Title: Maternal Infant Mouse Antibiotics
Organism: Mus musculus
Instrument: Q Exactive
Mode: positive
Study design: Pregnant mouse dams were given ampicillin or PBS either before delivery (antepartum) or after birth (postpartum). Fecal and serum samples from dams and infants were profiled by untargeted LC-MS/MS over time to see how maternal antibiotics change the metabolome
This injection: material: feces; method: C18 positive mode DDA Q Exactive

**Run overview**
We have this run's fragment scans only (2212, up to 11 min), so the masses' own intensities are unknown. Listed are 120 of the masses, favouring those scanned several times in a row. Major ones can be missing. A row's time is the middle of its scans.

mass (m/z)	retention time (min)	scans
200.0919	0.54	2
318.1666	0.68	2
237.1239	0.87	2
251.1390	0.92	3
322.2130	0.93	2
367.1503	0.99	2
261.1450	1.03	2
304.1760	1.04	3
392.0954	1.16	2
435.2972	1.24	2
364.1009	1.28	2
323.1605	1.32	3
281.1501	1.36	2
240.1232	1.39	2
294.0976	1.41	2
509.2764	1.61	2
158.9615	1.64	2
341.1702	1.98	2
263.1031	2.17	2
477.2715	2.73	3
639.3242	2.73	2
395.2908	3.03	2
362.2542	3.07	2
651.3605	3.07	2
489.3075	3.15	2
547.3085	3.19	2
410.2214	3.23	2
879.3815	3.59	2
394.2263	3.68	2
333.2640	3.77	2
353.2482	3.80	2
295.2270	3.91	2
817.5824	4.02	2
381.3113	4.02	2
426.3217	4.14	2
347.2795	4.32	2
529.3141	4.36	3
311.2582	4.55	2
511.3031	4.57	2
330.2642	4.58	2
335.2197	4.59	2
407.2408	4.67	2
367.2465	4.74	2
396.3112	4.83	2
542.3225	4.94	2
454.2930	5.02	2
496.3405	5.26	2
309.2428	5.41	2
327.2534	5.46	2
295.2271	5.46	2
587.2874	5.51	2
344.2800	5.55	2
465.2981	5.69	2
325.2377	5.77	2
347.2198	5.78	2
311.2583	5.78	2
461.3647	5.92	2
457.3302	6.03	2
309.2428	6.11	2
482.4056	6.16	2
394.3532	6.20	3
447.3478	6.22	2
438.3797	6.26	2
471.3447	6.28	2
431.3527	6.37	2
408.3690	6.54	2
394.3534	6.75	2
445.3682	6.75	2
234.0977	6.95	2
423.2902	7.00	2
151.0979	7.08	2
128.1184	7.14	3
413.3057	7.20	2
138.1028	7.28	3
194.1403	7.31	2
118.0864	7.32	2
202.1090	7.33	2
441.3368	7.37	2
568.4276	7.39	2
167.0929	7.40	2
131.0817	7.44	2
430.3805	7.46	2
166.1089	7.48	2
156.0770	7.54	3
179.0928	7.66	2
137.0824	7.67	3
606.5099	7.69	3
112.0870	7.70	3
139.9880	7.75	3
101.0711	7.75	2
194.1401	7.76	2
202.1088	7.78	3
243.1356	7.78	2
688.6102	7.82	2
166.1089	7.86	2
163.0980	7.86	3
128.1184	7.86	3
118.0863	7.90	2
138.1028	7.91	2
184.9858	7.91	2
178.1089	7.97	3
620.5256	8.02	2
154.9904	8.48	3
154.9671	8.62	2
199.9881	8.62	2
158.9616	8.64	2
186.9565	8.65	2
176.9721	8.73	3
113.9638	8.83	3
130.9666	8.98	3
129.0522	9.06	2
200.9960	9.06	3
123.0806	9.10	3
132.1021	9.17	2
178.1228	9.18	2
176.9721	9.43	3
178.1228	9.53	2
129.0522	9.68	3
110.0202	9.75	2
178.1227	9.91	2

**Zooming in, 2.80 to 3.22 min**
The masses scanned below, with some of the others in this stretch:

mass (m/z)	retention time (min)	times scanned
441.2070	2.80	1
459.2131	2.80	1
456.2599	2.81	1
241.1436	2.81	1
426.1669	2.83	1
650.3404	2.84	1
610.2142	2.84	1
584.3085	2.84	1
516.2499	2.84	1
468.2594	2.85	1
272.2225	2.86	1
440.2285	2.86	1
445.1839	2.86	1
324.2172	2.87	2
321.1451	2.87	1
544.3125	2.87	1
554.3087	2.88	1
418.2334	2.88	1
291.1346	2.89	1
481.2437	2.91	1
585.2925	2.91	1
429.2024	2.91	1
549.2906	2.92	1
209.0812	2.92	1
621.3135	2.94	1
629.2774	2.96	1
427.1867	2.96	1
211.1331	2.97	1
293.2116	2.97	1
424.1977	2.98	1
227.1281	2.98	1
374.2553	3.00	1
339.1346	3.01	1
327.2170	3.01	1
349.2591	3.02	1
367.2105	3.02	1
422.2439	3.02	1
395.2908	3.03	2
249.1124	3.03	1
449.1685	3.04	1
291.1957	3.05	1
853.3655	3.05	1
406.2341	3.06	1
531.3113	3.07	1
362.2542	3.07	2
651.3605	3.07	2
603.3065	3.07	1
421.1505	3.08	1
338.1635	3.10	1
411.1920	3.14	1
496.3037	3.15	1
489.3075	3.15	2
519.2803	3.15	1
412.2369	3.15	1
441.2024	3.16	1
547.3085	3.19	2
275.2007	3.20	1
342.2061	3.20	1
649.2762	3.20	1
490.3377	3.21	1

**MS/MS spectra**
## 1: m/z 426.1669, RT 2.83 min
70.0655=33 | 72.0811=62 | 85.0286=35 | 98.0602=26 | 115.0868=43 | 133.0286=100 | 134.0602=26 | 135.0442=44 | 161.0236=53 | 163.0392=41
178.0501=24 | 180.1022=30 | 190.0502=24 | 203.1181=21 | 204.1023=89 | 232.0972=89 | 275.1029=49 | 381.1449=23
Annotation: Losses from the precursor: CH3NO to 381.1449. Candidate ion formulas, none certain: C22H24N3O6+ 0.73. The first would be C22H23N3O6 as [M+H]+. Assuming C22H24N3O6+: fragment formulas: 381.1449 C21H21N2O5+, 275.1029 C14H15N2O4+, 232.0972 C13H14NO3+, 204.1023 C12H14NO2+, 203.1181 C12H15N2O+, 190.0502 C10H8NO3+, 180.1022 C10H14NO2+, 178.0501 C9H8NO3+, 163.0392 C9H7O3+, 161.0236 C9H5O3+, 135.0442 C8H7O2+, 134.0602 C8H8NO+, 133.0286 C8H5O2+, 115.0868 C5H11N2O+, 98.0602 C5H8NO+, 85.0286 C4H5O2+, 72.0811 C4H10N+, 70.0655 C4H8N+.

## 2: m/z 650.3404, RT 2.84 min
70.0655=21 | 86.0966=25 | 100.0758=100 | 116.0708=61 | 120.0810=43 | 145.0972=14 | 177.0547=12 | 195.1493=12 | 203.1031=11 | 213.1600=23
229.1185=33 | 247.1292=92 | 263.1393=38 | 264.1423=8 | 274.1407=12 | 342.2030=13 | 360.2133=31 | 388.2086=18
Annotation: C31H48N5O10+; most likely C31H47N5O10 as [M+H]+. No structure assigned. Confidence 0.73.
Annotated peaks: 70.0655: C4H8N+; 86.0966: C5H12N+; 100.0758: C5H10NO+; 116.0708: C5H10NO2+; 120.0810: C8H10N+; 145.0972: C6H13N2O2+; 177.0547: C10H9O3+; 195.1493: C11H19N2O+; 203.1031: C8H15N2O4+; 213.1600: C11H21N2O2+; 229.1185: C10H17N2O4+; 247.1292: C10H19N2O5+; 263.1393: C14H19N2O3+; 274.1407: C11H20N3O5+; 342.2030: C16H28N3O5+; 360.2133: C16H30N3O6+; 388.2086: C17H30N3O7+

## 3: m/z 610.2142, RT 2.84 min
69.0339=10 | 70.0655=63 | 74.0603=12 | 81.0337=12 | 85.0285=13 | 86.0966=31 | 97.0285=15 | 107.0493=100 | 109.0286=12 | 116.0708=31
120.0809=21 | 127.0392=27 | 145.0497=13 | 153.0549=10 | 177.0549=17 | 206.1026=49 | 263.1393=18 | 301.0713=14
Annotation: Candidate ion formulas, none certain: C28H36NO14+ 0.81. Assuming C28H36NO14+: fragments: 301.0713 C16H13O6+, 206.1026 C8H16NO5+, 177.0549 C10H9O3+, 153.0549 C8H9O3+, 145.0497 C6H9O4+, 127.0392 C6H7O3+, 109.0286 C6H5O2+, 107.0493 C7H7O+, 97.0285 C5H5O2+, 85.0285 C4H5O2+, 81.0337 C5H5O+, 69.0339 C4H5O+.

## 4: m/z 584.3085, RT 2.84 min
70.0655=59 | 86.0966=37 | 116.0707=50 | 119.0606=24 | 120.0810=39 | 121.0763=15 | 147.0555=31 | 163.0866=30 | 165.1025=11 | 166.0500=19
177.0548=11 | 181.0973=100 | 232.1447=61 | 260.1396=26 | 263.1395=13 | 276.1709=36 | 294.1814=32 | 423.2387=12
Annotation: By mass alone: 165.1025 C9H13N2O+, 121.0763 C7H9N2+, 120.0810 C8H10N+, 119.0606 C7H7N2+, 116.0707 C5H10NO2+, 86.0966 C5H12N+, 70.0655 C4H8N+. Often a marker: 120.0810 (phenylalanine immonium), 86.0966 (leucine or isoleucine immonium), 70.0655 (proline immonium); isomers are possible. Candidate ion formulas, none certain: C30H42N5O7+ 0.27.

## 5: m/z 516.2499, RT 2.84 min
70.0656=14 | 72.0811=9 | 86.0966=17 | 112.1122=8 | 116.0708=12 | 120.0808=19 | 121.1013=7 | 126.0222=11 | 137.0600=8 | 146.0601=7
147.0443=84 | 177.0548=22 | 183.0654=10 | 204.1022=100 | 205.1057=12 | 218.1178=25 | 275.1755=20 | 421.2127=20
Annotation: By mass alone: 137.0600 C8H9O2+, 120.0808 C8H10N+, 116.0708 C5H10NO2+, 112.1122 C7H14N+, 86.0966 C5H12N+, 72.0811 C4H10N+, 70.0656 C4H8N+. Often a marker: 120.0808 (phenylalanine immonium), 86.0966 (leucine or isoleucine immonium); isomers are possible. Candidate ion formulas, none certain: C30H34N3O5+ 0.46.

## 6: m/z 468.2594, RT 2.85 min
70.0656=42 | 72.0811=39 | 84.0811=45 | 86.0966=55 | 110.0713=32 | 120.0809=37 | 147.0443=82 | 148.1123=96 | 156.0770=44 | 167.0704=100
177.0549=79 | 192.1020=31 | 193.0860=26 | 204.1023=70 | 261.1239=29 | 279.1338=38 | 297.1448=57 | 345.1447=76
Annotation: By mass alone: 167.0704 C9H11O3+, 156.0770 C6H10N3O2+, 148.1123 C10H14N+, 120.0809 C8H10N+, 110.0713 C5H8N3+, 86.0966 C5H12N+, 84.0811 C5H10N+, 72.0811 C4H10N+, 70.0656 C4H8N+. Often a marker: 120.0809 (phenylalanine immonium), 110.0713 (histidine immonium), 84.0811 (lysine or pipecolate immonium); isomers are possible.

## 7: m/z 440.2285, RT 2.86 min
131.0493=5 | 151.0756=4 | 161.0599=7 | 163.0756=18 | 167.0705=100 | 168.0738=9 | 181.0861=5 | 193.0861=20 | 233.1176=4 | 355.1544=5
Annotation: [M+NH4]+ of C22H30O8; best candidate, uncertain: 5,5'-Dimethoxysecoisolariciresinol, COc1cc(CC(CO)C(CO)Cc2cc(OC)c(O)c(OC)c2)cc(OC)c1O. Confidence 0.54. Class: Dibenzylbutane lignans.
Annotated peaks: 131.0493: C9H7O+; 151.0756: C9H11O2+; 161.0599: C10H9O2+; 163.0756: C10H11O2+; 167.0705: C9H11O3+; 181.0861: C10H13O3+; 193.0861: C11H13O3+; 233.1176: C14H17O3+; 355.1544: C21H23O5+
Possible structures for C22H30O8 [M+NH4]+ (probability): 5,5'-Dimethoxysecoisolariciresinol, COc1cc(CC(CO)C(CO)Cc2cc(OC)c(O)c(OC)c2)cc(OC)c1O 0.54; other 0.46

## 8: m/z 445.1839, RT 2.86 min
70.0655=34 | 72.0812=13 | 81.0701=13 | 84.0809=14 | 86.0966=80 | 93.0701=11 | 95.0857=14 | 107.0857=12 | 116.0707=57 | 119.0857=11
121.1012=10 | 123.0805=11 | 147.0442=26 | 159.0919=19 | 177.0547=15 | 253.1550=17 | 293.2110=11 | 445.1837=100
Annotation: Appears at about the same time as scan 7, and the two masses fit one molecule, C22H30O8, as [M+NH4]+ there and [M+Na]+ here. Going by this scan only: By mass alone: 159.0919 C10H11N2+, 123.0805 C8H11O+, 119.0857 C9H11+, 116.0707 C5H10NO2+, 107.0857 C8H11+, 95.0857 C7H11+, 93.0701 C7H9+, 86.0966 C5H12N+, 84.0809 C5H10N+, 81.0701 C6H9+, 72.0812 C4H10N+, 70.0655 C4H8N+. Often a marker: 159.0919 (tryptophan immonium), 86.0966 (leucine or isoleucine immonium), 84.0809 (lysine or pipecolate immonium); isomers are possible. Candidate ion formulas, none certain: C20H25N6O6+ 0.14.

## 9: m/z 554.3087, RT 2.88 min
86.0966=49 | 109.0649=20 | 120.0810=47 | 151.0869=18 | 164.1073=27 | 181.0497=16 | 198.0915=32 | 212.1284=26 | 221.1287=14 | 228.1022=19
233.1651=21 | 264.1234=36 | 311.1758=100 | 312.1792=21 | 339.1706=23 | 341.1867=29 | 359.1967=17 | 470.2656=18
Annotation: By mass alone: 164.1073 C10H14NO+, 151.0869 C8H11N2O+, 120.0810 C8H10N+, 109.0649 C7H9O+, 86.0966 C5H12N+. Often a marker: 120.0810 (phenylalanine immonium), 86.0966 (leucine or isoleucine immonium); isomers are possible.

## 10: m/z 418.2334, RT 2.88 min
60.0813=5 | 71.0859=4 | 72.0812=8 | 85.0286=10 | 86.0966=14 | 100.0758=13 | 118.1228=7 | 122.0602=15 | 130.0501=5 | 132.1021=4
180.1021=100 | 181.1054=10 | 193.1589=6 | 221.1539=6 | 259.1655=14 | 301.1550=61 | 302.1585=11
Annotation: By mass alone: 122.0602 C7H8NO+, 118.1228 C6H16NO+, 100.0758 C5H10NO+, 86.0966 C5H12N+, 85.0286 C4H5O2+, 72.0812 C4H10N+, 60.0813 C3H10N+. Candidate ion formulas, none certain: C22H32N3O5+ 0.12.

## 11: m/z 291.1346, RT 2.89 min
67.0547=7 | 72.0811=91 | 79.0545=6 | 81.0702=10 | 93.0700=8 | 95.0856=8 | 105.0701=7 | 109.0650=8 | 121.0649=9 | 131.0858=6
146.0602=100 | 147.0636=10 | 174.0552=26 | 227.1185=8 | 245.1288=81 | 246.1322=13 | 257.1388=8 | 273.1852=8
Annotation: C15H19N2O4+; most likely C15H18N2O4 as [M+H]+. No structure assigned. Confidence 0.94. Class: Carboxylic acids and derivatives.
Annotated peaks: 67.0547: C5H7+; 72.0811: C4H10N+; 79.0545: C6H7+; 81.0702: C6H9+; 93.0700: C7H9+ (loss of C8H10N2O4); 95.0856: C7H11+ (loss of C8H8N2O4); 105.0701: C8H9+ (loss of C7H10N2O4); 109.0650: C7H9O+ (loss of C8H10N2O3); 121.0649: C8H9O+ (loss of C7H10N2O3); 131.0858: C10H11+ (loss of C5H8N2O4); 146.0602: C9H8NO+ (loss of C6H11NO3); 174.0552: C10H8NO2+ (loss of C5H11NO2); 227.1185: C14H15N2O+ (loss of CH2O2 + H2O); 245.1288: C14H17N2O2+ (loss of CH2O2)

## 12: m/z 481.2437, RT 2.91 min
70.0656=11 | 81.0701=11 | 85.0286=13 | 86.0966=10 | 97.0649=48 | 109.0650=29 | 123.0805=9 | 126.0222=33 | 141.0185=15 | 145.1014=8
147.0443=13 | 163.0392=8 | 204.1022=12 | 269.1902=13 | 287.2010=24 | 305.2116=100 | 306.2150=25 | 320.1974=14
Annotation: Losses from the precursor: C6H8O6 to 305.2116. By mass alone: 145.1014 C11H13+, 141.0185 C6H5O4+, 123.0805 C8H11O+, 109.0650 C7H9O+, 97.0649 C6H9O+, 86.0966 C5H12N+, 85.0286 C4H5O2+, 81.0701 C6H9+, 70.0656 C4H8N+.

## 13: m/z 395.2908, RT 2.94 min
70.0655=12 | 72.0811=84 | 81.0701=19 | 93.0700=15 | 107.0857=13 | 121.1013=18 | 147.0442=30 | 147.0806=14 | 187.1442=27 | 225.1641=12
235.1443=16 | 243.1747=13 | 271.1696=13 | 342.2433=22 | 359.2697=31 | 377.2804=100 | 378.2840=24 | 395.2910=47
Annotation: C22H39N2O4+; most likely C22H38N2O4 as [M+H]+. No structure assigned. Confidence 0.81.
Annotated peaks: 70.0655: C4H8N+; 72.0811: C4H10N+; 81.0701: C6H9+; 93.0700: C7H9+; 107.0857: C8H11+; 147.0442: C9H7O2+; 147.0806: C10H11O+; 187.1442: C9H19N2O2+; 235.1443: C13H19N2O2+ (loss of C9H20O2); 342.2433: C22H32NO2+ (loss of 2 H2O + NH3); 359.2697: C22H35N2O2+ (loss of 2 H2O); 377.2804: C22H37N2O3+ (loss of H2O); 395.2910: C22H39N2O4+ (precursor)

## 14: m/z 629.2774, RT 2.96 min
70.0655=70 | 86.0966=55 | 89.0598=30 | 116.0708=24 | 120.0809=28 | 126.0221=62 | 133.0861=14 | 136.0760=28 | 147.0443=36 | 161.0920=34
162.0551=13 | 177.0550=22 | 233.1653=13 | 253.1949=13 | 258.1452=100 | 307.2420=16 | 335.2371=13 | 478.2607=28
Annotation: C26H49N2O11S2+; most likely C26H45NO11S2 as [M+NH4]+. No structure assigned. Confidence 0.82. Class: Steroids and steroid derivatives. This scan alone may not settle the call.
Annotated peaks: 70.0655: C4H8N+; 86.0966: C5H12N+; 89.0598: C4H9O2+; 116.0708: C5H10NO2+; 120.0809: C8H10N+; 126.0221: C2H8NO3S+; 133.0861: C6H13O3+; 136.0760: C8H10NO+; 147.0443: C9H7O2+; 161.0920: C6H13N2O3+; 162.0551: C9H8NO2+; 177.0550: C10H9O3+; 233.1653: C14H21N2O+; 253.1949: C19H25+

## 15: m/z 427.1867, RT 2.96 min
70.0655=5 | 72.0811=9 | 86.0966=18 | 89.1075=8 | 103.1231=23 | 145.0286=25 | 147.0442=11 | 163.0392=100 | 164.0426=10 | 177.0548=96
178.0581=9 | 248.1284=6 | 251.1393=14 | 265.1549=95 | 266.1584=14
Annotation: C23H27N2O6+; most likely C23H26N2O6 as [M+H]+. No structure assigned. Confidence 0.96. Class: Phenols.
Annotated peaks: 70.0655: C4H8N+; 72.0811: C4H10N+; 86.0966: C5H12N+; 89.1075: C4H13N2+; 103.1231: C5H15N2+; 145.0286: C9H5O2+; 147.0442: C9H7O2+; 163.0392: C9H7O3+; 177.0548: C10H9O3+; 248.1284: C14H18NO3+ (loss of C9H9NO3); 251.1393: C13H19N2O3+ (loss of C10H8O3); 265.1549: C14H21N2O3+ (loss of C9H6O3)
Possible structures for C23H26N2O6 [M+H]+ (probability): COc1cc(C=CC(=O)NCCCCNC(=O)C=Cc2ccc(O)c(O)c2)ccc1O (in silico) 0.20; other 0.80

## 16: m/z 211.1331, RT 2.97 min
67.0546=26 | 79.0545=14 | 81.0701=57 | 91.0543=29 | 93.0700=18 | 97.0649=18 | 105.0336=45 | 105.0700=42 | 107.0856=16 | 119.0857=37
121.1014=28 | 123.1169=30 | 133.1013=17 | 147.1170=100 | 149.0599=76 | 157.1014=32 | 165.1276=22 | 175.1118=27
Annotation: Level 3: related to FA 12:2;O2, with -H2O (-18.0106 Da). Ion formula C12H19O3+. Treat the relationship as a lead only.
Annotated peaks: 67.0546: C5H7+ (loss of C7H12O3); 79.0545: C6H7+ (loss of C6H12O3); 81.0701: C6H9+ (loss of C6H10O3); 91.0543: C7H7+ (loss of C5H12O3); 93.0700: C7H9+ (loss of C5H10O3); 97.0649: C6H9O+ (loss of C6H10O2); 105.0700: C8H9+ (loss of C4H10O3); 107.0856: C8H11+ (loss of C4H8O3); 119.0857: C9H11+ (loss of C3H8O3); 123.1169: C9H15+ (loss of C3H4O3); 133.1013: C10H13+ (loss of C2H6O3); 147.1170: C11H15+ (loss of CH2O2 + H2O); 157.1014: C12H13+ (loss of 3 H2O); 165.1276: C11H17O+ (loss of CH2O2); 175.1118: C12H15O+ (loss of 2 H2O)

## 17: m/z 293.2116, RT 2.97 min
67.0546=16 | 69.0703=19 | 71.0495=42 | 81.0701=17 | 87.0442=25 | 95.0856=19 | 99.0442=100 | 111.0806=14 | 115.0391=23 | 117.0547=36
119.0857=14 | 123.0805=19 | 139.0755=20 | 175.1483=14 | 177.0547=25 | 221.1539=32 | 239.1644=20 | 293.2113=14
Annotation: The ion is C18H29O3+. Confidence 1.00.
Annotated peaks: 67.0546: C5H7+; 69.0703: C5H9+; 71.0495: C4H7O+; 81.0701: C6H9+; 87.0442: C4H7O2+; 95.0856: C7H11+ (loss of C11H18O3); 99.0442: C5H7O2+ (loss of C13H22O); 111.0806: C7H11O+ (loss of C11H18O2); 115.0391: C5H7O3+ (loss of C13H22); 117.0547: C5H9O3+ (loss of C13H20); 119.0857: C9H11+ (loss of C9H18O3); 123.0805: C8H11O+ (loss of C10H18O2); 139.0755: C8H11O2+ (loss of C10H18O); 175.1483: C13H19+ (loss of C5H10O3); 221.1539: C14H21O2+ (loss of C4H8O); 239.1644: C14H23O3+ (loss of C4H6); 293.2113: C18H29O3+ (precursor)

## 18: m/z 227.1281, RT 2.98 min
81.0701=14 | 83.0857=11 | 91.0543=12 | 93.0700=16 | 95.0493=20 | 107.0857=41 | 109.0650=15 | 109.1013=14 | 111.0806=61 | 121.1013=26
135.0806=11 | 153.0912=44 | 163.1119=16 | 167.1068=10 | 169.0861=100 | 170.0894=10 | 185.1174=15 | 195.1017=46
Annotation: C12H19O4+; most likely C12H18O4 as [M+H]+. No structure assigned. Confidence 0.93.
Annotated peaks: 81.0701: C6H9+ (loss of C6H10O4); 83.0857: C6H11+ (loss of C6H8O4); 91.0543: C7H7+ (loss of C5H12O4); 93.0700: C7H9+ (loss of C5H10O4); 95.0493: C6H7O+ (loss of C6H12O3); 107.0857: C8H11+ (loss of C4H8O4); 109.0650: C7H9O+ (loss of C5H10O3); 109.1013: C8H13+ (loss of C4H6O4); 111.0806: C7H11O+ (loss of C5H8O3); 135.0806: C9H11O+ (loss of C3H8O3); 153.0912: C9H13O2+ (loss of C3H6O2); 163.1119: C11H15O+ (loss of CH2O2 + H2O); 167.1068: C10H15O2+ (loss of C2H4O2); 169.0861: C9H13O3+ (loss of C3H6O); 185.1174: C10H17O3+ (loss of C2H2O); 195.1017: C11H15O3+ (loss of CH4O)

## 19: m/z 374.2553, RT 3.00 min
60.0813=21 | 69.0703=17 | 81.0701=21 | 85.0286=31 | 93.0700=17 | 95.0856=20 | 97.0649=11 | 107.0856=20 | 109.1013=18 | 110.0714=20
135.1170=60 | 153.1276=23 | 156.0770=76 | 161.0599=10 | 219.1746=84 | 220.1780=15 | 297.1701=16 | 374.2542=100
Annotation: C19H36NO6+; most likely C19H35NO6 as [M+H]+. No structure assigned. Confidence 0.83. Class: Fatty Acyls. This scan alone may not settle the call.
Annotated peaks: 60.0813: C3H10N+; 69.0703: C5H9+; 81.0701: C6H9+; 85.0286: C4H5O2+; 93.0700: C7H9+; 95.0856: C7H11+; 97.0649: C6H9O+; 107.0856: C8H11+; 109.1013: C8H13+; 135.1170: C10H15+; 153.1276: C10H17O+; 161.0599: C10H9O2+; 297.1701: C16H25O5+; 374.2542: C19H36NO6+ (precursor)

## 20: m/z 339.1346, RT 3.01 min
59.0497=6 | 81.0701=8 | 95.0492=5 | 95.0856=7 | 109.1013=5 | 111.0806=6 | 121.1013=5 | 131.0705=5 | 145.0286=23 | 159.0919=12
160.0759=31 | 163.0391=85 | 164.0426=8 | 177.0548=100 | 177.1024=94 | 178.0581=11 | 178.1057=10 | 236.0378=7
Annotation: Ion formula probably C19H19N2O4+. Confidence 0.56.
Annotated peaks: 59.0497: C3H7O+; 81.0701: C6H9+; 95.0492: C6H7O+; 95.0856: C7H11+; 109.1013: C8H13+; 111.0806: C7H11O+; 131.0705: C6H11O3+; 145.0286: C9H5O2+ (loss of C10H14N2O2); 159.0919: C10H11N2+ (loss of C9H8O4); 160.0759: C10H10NO+ (loss of C9H9NO3); 163.0391: C9H7O3+ (loss of C10H12N2O); 177.0548: C10H9O3+ (loss of C9H10N2O); 177.1024: C10H13N2O+ (loss of C9H6O3)
Possible structures for C19H18N2O4 [M+H]+ (probability): O=C(C=Cc1ccc(O)c(O)c1)NCCc1c[nH]c2ccc(O)cc12 0.35; other 0.65

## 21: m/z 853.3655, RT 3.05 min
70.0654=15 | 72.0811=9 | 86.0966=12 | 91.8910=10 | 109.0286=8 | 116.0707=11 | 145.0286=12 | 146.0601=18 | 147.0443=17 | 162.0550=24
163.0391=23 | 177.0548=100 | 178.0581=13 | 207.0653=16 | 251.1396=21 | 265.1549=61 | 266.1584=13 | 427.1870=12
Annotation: Ion formula probably C46H53N4O12+. Another ion of the same compound would help confirm this. Confidence 0.70.
Annotated peaks: 70.0654: C4H8N+; 72.0811: C4H10N+; 86.0966: C5H12N+; 109.0286: C6H5O2+; 116.0707: C5H10NO2+; 145.0286: C9H5O2+; 146.0601: C9H8NO+; 147.0443: C9H7O2+; 162.0550: C9H8NO2+; 163.0391: C9H7O3+; 177.0548: C10H9O3+; 207.0653: C11H11O4+; 251.1396: C13H19N2O3+; 265.1549: C14H21N2O3+; 427.1870: C23H27N2O6+

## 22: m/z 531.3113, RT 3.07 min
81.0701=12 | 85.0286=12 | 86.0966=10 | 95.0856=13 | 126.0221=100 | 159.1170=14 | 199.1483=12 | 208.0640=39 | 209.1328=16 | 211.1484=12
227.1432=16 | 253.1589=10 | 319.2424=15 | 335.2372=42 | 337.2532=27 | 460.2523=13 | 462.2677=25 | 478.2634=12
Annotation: Ion formula probably C26H47N2O7S+. Confidence 0.67. Class: Steroids and steroid derivatives.
Annotated peaks: 81.0701: C6H9+; 85.0286: C4H5O2+; 86.0966: C5H12N+; 95.0856: C7H11+; 126.0221: C2H8NO3S+; 159.1170: C12H15+; 199.1483: C15H19+; 208.0640: C7H14NO4S+; 211.1484: C16H19+; 227.1432: C16H19O+; 460.2523: C26H38NO4S+; 478.2634: C26H40NO5S+ (loss of 2 H2O + NH3)
Possible structures for C26H43NO7S [M+NH4]+ (probability): CC(CCC(=O)NCCS(=O)(=O)O)C1CCC2C3C(=O)C(O)C4CC(O)CCC4(C)C3CCC12C (in silico) 0.14; other 0.86

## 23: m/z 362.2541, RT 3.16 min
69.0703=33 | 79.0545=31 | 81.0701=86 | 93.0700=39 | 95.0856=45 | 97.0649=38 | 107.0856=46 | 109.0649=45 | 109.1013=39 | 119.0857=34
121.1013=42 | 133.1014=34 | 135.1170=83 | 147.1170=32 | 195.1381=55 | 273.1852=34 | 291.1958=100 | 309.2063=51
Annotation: The ion is C18H36NO6+. Confidence 1.00.
Annotated peaks: 69.0703: C5H9+; 79.0545: C6H7+; 81.0701: C6H9+; 93.0700: C7H9+; 95.0856: C7H11+; 97.0649: C6H9O+; 107.0856: C8H11+; 109.0649: C7H9O+; 109.1013: C8H13+; 119.0857: C9H11+; 133.1014: C10H13+; 135.1170: C10H15+; 147.1170: C11H15+; 195.1381: C12H19O2+; 273.1852: C18H25O2+; 291.1958: C18H27O3+; 309.2063: C18H29O4+ (loss of 2 H2O + NH3)

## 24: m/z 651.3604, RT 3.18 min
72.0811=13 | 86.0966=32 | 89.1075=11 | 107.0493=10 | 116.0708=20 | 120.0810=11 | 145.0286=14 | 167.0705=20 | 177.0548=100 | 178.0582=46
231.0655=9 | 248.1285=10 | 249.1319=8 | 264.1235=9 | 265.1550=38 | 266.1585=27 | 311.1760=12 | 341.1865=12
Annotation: By mass alone: 167.0705 C9H11O3+, 120.0810 C8H10N+, 116.0708 C5H10NO2+, 107.0493 C7H7O+, 89.1075 C4H13N2+, 86.0966 C5H12N+, 72.0811 C4H10N+. Often a marker: 86.0966 (leucine or isoleucine immonium); isomers are possible. Candidate ion formulas, none certain: C32H51N4O10+ 0.13.

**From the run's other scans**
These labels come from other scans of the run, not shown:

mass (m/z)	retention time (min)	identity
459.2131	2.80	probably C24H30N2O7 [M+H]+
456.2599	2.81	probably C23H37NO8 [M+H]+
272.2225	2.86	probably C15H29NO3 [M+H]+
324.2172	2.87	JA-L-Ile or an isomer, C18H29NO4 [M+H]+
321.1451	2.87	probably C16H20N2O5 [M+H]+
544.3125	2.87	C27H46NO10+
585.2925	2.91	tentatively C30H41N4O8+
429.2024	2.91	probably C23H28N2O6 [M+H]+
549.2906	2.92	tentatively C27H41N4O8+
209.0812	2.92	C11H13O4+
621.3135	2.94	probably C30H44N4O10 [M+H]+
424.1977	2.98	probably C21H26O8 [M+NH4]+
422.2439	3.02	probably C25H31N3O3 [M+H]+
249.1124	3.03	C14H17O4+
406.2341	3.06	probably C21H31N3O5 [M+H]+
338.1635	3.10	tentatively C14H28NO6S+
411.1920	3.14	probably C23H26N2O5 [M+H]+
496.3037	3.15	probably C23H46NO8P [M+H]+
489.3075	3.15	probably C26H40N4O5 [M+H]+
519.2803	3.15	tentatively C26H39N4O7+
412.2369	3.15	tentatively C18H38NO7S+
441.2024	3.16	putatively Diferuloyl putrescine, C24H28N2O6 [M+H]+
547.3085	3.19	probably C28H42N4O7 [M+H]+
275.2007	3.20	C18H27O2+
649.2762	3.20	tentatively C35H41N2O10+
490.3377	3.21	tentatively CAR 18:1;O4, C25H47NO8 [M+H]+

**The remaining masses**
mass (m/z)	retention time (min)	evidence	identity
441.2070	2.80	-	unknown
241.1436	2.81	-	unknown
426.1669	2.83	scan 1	unknown
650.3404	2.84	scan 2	probably C31H47N5O10 [M+H]+
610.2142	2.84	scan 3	unknown
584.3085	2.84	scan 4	unknown
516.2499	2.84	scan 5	unknown
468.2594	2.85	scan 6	unknown
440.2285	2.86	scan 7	tentatively 5,5'-Dimethoxysecoisolariciresinol, C22H30O8 [M+NH4]+
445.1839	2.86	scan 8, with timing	probably [M+Na]+ of the molecule that gives 440.2285 (tentatively 5,5'-Dimethoxysecoisolariciresinol)
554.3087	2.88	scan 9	unknown
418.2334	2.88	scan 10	unknown
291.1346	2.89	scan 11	probably C15H18N2O4 [M+H]+
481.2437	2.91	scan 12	unknown
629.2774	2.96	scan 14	probably C26H45NO11S2 [M+NH4]+
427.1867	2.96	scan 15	probably C23H26N2O6 [M+H]+
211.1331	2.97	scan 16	C12H19O3+
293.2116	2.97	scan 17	C18H29O3+
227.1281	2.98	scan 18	probably C12H18O4 [M+H]+
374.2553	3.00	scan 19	probably C19H35NO6 [M+H]+
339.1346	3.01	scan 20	tentatively C19H19N2O4+
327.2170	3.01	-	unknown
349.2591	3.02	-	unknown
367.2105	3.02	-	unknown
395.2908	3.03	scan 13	probably C22H38N2O4 [M+H]+
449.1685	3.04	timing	probably [M+Na]+ of the molecule that gives 427.1867 (C23H26N2O6)
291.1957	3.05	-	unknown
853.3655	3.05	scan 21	tentatively C46H53N4O12+
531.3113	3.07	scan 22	tentatively C26H47N2O7S+
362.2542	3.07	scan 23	C18H36NO6+
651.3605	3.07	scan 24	unknown
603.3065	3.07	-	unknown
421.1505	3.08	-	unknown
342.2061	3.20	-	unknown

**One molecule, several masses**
- At 2.86 min, 2 masses probably come from one molecule, tentatively 5,5'-Dimethoxysecoisolariciresinol (C22H30O8): 440.2285 [M+NH4]+ and 445.1839 [M+Na]+.
- At 2.96 min, 2 masses probably come from one molecule, C23H26N2O6: 427.1867 [M+H]+ and 449.1685 [M+Na]+.